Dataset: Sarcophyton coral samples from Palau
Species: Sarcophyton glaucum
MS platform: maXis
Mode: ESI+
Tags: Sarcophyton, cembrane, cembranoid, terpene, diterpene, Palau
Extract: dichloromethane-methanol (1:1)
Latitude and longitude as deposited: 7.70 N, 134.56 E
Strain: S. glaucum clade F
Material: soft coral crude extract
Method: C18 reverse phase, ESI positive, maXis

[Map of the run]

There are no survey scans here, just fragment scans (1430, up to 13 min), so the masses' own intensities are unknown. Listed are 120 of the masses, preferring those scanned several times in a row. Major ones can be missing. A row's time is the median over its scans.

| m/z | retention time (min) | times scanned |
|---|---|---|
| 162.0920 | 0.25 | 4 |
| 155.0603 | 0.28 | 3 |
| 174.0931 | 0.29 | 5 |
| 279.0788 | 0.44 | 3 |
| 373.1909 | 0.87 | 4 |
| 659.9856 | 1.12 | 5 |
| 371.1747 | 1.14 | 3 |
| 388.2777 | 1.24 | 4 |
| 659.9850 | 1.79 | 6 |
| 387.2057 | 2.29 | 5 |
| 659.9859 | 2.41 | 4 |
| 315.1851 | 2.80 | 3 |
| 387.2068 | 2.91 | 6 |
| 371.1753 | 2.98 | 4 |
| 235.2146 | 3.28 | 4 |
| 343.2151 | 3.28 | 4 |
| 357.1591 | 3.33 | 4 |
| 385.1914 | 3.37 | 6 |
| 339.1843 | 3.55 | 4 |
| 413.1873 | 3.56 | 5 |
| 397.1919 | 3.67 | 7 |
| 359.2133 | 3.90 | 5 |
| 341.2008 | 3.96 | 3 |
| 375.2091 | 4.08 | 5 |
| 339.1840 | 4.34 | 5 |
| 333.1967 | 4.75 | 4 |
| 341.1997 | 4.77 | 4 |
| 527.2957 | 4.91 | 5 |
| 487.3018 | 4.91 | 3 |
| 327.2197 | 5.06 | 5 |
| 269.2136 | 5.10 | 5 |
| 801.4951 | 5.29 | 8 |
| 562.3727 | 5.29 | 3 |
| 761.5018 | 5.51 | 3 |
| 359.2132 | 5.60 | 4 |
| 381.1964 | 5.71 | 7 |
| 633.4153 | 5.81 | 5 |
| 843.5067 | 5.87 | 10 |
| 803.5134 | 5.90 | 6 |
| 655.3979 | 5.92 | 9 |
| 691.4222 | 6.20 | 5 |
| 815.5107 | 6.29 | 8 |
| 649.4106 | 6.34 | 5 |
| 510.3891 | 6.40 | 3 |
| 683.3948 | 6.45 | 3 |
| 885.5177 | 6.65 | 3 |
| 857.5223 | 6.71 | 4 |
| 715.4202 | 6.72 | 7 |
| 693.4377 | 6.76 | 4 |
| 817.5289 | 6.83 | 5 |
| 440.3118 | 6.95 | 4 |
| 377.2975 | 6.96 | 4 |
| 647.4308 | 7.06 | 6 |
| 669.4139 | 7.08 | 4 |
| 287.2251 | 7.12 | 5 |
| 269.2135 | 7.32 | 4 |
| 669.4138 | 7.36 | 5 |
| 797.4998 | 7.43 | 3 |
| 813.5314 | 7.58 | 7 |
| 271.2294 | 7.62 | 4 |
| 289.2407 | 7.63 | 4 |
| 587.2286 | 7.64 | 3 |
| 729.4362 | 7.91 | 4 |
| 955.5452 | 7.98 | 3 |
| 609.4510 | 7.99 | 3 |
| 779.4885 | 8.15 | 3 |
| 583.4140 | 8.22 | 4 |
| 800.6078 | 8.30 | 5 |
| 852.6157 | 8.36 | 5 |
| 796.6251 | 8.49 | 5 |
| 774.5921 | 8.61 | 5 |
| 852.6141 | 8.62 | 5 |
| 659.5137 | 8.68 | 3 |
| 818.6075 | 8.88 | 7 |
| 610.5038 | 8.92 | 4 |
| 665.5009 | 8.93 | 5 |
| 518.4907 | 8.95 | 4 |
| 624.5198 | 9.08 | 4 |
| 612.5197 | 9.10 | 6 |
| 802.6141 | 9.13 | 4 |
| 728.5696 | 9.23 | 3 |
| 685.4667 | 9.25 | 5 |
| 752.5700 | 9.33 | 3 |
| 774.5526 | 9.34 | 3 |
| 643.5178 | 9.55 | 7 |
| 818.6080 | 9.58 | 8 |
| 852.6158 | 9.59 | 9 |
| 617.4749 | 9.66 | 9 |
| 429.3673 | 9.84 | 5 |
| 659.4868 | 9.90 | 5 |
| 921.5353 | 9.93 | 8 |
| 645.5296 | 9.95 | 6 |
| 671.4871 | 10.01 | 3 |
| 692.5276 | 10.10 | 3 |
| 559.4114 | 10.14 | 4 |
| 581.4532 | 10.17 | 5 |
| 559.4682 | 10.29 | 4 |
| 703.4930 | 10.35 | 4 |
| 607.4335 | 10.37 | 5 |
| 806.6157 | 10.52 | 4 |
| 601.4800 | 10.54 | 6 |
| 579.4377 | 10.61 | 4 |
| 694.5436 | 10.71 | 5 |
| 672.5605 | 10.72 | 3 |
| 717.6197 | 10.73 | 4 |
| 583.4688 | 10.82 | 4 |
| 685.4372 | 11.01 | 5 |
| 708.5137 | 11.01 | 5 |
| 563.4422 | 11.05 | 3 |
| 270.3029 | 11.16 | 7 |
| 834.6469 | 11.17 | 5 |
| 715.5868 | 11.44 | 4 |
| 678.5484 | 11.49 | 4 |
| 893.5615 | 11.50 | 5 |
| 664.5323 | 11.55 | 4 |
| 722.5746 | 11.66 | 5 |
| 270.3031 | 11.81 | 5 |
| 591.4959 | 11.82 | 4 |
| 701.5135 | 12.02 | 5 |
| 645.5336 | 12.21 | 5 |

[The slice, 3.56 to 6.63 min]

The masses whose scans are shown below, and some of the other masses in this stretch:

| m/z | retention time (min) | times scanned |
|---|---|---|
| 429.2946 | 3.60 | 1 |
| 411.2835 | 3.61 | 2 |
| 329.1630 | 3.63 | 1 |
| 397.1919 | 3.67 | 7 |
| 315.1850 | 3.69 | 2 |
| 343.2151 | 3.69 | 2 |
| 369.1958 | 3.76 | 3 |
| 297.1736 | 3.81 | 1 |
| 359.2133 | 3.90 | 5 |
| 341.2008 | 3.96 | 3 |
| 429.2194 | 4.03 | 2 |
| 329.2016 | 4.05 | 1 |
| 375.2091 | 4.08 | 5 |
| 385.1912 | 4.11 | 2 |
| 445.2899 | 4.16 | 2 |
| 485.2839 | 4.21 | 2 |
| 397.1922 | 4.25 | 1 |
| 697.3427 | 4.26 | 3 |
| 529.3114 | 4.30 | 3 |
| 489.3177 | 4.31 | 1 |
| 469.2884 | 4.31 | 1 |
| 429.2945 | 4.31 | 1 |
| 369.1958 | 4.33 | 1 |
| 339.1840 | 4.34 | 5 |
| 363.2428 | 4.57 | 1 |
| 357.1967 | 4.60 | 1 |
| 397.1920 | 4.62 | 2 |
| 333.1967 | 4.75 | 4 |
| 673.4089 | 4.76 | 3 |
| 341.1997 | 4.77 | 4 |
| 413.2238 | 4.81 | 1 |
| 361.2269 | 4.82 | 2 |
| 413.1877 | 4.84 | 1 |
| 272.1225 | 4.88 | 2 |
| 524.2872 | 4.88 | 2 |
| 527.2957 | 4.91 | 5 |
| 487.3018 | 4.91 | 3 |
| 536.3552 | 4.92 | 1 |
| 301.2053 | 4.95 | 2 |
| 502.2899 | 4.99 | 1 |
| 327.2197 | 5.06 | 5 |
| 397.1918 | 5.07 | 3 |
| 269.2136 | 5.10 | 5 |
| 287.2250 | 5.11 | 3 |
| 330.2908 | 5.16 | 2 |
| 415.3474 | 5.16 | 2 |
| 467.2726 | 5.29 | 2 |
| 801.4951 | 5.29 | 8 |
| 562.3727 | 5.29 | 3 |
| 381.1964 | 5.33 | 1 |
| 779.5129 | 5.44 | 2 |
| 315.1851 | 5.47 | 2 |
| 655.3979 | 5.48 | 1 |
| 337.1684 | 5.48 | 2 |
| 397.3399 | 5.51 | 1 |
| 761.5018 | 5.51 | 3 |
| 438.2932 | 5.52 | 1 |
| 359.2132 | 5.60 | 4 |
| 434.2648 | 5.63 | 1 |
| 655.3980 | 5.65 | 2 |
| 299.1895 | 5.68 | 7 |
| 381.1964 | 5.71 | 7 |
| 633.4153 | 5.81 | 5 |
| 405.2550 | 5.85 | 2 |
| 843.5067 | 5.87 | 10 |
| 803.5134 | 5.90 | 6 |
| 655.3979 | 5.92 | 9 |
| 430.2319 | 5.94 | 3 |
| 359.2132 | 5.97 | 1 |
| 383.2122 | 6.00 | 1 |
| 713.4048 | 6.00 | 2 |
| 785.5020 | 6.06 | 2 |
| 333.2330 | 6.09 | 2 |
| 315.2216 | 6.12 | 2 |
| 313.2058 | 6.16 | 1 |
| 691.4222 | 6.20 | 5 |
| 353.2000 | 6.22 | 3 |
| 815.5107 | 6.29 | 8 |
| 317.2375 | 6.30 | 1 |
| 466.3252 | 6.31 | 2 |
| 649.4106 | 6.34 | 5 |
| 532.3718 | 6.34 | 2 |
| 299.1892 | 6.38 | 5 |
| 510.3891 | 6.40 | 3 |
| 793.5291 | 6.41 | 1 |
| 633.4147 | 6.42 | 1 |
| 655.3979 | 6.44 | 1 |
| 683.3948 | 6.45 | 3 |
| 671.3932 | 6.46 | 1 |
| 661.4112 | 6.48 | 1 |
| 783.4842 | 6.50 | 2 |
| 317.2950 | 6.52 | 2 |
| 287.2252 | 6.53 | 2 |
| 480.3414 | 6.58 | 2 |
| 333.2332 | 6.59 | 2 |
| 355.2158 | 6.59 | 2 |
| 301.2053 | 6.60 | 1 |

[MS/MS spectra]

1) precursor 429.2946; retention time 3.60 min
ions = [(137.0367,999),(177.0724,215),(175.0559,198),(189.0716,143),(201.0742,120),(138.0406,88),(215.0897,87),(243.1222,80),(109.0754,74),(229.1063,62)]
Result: Fragments with one fitting formula: 109.0754 C6H9N2+.

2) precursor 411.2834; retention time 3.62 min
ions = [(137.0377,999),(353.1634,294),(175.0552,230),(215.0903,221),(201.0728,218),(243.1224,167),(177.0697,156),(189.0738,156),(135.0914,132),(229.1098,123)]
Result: Fragments with one fitting formula: 135.0914 C8H11N2+.

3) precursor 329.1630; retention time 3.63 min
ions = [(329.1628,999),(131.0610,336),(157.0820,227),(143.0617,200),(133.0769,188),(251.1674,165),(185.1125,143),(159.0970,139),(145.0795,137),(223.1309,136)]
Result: No confident match or formula.

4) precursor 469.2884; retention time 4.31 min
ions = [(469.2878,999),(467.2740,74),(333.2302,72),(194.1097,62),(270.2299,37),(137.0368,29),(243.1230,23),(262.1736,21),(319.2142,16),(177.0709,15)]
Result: No confident match or formula.

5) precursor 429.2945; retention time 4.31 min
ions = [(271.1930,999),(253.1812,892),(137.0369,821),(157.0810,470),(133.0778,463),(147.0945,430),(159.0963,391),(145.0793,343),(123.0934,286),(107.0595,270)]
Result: Unknown.

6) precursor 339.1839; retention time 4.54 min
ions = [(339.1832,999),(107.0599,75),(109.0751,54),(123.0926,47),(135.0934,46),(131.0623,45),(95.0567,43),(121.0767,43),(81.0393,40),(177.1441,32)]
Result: Fragments with one fitting formula: 107.0599 C6H7N2+.

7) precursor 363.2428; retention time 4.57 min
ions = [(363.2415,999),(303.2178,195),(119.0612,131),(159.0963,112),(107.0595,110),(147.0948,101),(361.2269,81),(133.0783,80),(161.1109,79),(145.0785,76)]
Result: Unknown.

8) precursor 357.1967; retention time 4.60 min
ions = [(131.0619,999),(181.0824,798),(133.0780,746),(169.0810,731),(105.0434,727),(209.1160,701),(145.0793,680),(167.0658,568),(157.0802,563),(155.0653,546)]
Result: Unknown.

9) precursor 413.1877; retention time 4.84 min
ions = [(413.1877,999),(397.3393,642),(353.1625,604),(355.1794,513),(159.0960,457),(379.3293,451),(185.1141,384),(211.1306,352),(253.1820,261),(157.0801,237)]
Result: No annotation.

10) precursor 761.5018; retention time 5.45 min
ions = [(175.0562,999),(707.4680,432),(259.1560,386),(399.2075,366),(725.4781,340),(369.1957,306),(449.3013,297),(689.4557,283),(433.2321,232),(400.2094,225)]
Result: Losses from the precursor: 2 H2O to 725.4781, 3 H2O to 707.4680.

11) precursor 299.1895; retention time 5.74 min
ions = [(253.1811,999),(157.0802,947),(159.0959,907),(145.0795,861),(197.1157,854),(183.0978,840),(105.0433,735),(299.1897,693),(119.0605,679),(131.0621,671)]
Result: Not annotated.

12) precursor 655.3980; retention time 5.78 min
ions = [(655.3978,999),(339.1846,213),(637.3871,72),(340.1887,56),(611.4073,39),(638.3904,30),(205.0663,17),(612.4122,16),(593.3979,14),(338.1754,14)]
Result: C40H56NaO6+; most likely C40H56O6 as [M+Na]+. No structure assigned.

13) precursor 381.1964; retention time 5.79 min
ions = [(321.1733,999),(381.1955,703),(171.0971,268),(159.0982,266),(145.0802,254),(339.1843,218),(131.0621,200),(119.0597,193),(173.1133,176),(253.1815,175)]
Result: Losses from the precursor: C2H2O to 339.1843.

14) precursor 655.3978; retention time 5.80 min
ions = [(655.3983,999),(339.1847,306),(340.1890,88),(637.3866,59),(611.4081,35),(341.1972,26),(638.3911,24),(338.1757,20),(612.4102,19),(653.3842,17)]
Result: C40H56NaO6+; most likely C40H56O6 as [M+Na]+. No structure assigned.

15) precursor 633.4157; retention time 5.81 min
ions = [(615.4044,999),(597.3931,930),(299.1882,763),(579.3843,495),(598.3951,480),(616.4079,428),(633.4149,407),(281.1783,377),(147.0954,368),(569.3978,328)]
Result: Composition C40H57O6+; not identified further. Another ion of the same compound would help confirm this.

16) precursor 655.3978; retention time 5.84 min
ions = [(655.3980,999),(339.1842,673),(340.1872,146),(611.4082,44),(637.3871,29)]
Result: C40H56NaO6+; most likely C40H56O6 as [M+Na]+. No structure assigned.

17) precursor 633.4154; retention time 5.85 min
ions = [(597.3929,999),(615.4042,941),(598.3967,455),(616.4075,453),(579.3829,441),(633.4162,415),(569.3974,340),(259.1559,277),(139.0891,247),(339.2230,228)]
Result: Ion formula probably C40H57O6+. Another ion of the same compound would help confirm this.

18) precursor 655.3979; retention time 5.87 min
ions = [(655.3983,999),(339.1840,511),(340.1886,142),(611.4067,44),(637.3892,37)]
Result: C40H56NaO6+; most likely C40H56O6 as [M+Na]+. No structure assigned.

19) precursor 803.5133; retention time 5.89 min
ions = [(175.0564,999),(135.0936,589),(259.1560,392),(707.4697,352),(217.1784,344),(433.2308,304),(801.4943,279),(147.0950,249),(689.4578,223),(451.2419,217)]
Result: No confident match or formula.

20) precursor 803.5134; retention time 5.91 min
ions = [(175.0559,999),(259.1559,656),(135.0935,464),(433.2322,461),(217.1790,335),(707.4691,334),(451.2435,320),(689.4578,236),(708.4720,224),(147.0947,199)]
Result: Unassigned.

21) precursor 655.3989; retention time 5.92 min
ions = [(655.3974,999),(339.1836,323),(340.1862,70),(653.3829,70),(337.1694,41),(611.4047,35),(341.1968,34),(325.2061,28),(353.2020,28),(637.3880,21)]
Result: C40H56NaO6+; most likely C40H56O6 as [M+Na]+. No structure assigned.

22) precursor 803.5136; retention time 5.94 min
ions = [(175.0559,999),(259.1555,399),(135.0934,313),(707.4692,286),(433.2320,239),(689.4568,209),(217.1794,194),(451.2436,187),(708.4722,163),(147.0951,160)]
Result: No annotation.

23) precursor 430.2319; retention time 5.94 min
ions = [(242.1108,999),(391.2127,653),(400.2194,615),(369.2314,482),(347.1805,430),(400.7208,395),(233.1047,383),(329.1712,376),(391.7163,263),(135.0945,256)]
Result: Losses from the precursor: CH2O to 400.2194.

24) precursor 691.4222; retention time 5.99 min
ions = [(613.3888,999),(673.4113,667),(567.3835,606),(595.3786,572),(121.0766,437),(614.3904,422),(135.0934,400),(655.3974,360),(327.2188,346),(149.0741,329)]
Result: Ion formula probably C42H59O8+.

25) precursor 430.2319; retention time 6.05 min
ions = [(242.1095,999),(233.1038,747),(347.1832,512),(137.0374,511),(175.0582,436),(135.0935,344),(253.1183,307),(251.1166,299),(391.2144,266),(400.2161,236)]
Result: Unassigned.

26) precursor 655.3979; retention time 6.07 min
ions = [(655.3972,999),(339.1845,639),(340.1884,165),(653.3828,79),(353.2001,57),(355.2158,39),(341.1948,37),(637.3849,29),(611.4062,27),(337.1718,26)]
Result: Composition C40H56NaO6+; not identified further.

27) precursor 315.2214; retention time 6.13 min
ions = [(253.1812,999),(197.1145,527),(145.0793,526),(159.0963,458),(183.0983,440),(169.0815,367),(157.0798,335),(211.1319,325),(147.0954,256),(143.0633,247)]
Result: No confident match or formula.

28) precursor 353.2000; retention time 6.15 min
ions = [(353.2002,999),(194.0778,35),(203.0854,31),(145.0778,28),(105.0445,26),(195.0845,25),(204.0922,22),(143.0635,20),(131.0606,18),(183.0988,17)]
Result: Fragments with one fitting formula: 131.0606 C8H7N2+, 105.0445 C6H5N2+.

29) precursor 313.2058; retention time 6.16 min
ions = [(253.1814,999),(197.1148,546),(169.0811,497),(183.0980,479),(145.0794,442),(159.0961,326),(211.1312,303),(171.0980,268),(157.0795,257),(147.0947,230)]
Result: No annotation.

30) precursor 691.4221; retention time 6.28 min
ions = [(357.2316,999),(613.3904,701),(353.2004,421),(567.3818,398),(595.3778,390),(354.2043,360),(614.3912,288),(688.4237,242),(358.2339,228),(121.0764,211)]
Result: Fragments with one fitting formula: 121.0764 C7H9N2+.

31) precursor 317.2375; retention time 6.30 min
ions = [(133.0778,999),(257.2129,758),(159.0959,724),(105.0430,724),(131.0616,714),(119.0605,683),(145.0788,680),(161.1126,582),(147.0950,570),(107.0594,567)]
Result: No annotation.

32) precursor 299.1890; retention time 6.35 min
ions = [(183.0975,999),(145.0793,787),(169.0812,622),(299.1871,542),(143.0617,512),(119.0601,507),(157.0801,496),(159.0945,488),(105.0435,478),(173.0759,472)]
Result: No confident match or formula.

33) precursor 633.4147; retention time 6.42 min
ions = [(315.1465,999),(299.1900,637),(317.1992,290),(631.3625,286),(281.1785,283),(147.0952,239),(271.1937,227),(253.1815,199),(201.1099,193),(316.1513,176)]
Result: Ion formula probably C40H57O6+. Another ion of the same compound would help confirm this. Some main peaks are unassigned, so the spectrum may be mixed.

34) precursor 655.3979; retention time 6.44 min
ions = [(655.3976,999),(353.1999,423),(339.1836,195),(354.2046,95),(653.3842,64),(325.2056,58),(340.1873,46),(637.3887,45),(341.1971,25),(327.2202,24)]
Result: C40H56NaO6+; most likely C40H56O6 as [M+Na]+. No structure assigned.

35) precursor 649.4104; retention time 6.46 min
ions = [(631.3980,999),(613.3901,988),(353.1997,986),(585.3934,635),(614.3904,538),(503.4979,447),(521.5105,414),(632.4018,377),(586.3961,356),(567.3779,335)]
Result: Ion formula probably C40H57O7+. Some main peaks are unassigned, so the spectrum may be mixed.

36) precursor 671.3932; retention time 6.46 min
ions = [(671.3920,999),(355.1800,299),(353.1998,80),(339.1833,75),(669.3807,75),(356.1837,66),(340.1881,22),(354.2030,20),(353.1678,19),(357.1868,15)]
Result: Ion formula probably C40H56NaO7+. Another ion of the same compound would help confirm this.

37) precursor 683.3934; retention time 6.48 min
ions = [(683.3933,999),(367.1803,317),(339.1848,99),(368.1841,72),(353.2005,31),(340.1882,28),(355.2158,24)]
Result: Unassigned.

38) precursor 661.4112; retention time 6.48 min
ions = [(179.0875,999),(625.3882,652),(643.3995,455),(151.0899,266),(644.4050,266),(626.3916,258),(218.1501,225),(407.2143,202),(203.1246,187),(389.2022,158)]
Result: Losses from the precursor: H2O to 643.3995, 2 H2O to 625.3882.

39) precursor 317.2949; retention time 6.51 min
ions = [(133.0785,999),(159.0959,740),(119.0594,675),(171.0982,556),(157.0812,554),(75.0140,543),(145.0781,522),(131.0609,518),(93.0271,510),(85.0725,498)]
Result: No annotation.

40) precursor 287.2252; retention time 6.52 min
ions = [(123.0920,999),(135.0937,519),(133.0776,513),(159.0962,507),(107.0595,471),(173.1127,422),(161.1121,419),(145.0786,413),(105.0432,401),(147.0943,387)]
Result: Fragments with one fitting formula: 123.0920 C7H11N2+.

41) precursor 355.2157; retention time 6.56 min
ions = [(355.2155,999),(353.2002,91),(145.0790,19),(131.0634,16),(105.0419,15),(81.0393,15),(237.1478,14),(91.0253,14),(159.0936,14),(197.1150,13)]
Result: Ion formula probably C23H28N2Na+. This scan alone may not settle the call.

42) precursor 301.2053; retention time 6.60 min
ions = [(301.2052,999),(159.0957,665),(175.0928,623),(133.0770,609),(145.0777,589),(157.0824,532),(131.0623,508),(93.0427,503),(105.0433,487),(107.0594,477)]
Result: Unassigned.

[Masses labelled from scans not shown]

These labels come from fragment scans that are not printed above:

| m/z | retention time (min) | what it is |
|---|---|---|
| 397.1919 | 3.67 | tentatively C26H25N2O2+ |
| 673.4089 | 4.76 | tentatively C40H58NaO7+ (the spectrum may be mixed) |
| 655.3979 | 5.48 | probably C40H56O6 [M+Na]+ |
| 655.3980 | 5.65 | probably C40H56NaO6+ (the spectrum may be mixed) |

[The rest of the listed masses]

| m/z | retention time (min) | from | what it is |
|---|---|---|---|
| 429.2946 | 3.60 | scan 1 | unknown |
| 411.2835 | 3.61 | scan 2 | unknown |
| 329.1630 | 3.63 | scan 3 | unknown |
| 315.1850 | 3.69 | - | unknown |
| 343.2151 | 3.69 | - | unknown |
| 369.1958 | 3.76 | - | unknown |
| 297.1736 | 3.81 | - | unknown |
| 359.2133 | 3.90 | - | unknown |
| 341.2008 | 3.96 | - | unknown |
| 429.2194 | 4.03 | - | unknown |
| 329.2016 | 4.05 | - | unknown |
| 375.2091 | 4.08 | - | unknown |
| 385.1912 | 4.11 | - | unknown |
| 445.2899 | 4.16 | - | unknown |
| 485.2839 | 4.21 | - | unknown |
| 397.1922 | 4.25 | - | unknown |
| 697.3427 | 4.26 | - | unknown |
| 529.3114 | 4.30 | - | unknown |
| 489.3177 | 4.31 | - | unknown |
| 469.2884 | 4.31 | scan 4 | unknown |
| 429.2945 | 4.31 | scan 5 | unknown |
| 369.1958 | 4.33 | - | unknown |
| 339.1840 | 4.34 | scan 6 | unknown |
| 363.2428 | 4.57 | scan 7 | unknown |
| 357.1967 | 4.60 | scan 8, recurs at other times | unknown (perhaps background, or a peak's tail) |
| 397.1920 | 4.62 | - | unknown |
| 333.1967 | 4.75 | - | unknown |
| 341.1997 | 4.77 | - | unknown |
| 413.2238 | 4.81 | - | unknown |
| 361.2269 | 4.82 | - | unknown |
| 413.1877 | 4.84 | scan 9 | unknown |
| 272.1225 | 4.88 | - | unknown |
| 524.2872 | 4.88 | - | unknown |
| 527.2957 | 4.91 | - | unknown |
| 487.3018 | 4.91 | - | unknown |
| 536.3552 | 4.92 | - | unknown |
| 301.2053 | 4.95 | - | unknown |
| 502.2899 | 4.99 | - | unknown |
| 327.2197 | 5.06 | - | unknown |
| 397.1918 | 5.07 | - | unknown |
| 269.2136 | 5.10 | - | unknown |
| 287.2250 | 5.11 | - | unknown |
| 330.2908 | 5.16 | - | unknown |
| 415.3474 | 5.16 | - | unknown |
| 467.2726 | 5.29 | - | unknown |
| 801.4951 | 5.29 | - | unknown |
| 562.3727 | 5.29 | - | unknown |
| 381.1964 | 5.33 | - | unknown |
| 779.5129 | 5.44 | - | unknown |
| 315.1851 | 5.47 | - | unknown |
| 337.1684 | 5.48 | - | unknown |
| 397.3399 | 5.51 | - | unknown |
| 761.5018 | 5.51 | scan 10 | unknown |
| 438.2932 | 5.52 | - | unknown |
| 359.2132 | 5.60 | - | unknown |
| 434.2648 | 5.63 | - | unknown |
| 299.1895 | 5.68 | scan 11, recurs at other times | unknown (perhaps background, or a peak's tail) |
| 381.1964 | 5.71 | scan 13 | unknown |
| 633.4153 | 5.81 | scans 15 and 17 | probably C40H57O6+ |
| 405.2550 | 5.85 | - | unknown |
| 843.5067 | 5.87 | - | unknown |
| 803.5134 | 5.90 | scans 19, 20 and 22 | unknown |
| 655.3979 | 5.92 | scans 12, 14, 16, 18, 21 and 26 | probably C40H56O6 [M+Na]+ |
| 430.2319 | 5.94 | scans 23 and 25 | unknown |
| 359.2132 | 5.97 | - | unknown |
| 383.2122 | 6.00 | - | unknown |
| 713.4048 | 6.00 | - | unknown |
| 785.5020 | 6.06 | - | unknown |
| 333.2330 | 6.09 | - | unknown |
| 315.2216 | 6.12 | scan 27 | unknown |
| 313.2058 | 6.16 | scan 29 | unknown |
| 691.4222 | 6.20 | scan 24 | tentatively C42H59O8+ |
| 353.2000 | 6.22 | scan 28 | unknown |
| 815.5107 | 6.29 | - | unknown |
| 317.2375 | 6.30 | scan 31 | unknown |
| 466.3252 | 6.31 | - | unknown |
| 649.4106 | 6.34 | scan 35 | tentatively C40H57O7+ (the spectrum may be mixed) |
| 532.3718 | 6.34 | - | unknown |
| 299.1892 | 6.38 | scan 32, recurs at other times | unknown (perhaps background, or a peak's tail) |
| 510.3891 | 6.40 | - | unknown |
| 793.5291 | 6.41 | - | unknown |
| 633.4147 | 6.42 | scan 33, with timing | probably [M+H]+ of the molecule that gives 655.3979 (C40H56O6) |
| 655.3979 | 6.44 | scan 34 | probably C40H56O6 [M+Na]+ |
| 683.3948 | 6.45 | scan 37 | unknown |
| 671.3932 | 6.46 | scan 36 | tentatively C40H56NaO7+ |
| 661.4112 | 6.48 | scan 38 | unknown |
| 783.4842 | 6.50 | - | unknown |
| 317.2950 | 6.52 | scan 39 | unknown |
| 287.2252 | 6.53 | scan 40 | unknown |
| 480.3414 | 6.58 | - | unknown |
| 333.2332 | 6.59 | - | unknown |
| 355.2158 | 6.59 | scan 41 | tentatively C23H28N2Na+ |
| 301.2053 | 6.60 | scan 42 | unknown |

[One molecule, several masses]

- At 6.44 min, 2 masses probably come from one molecule, C40H56O6: 655.3979 [M+Na]+ and 633.4147 [M+H]+.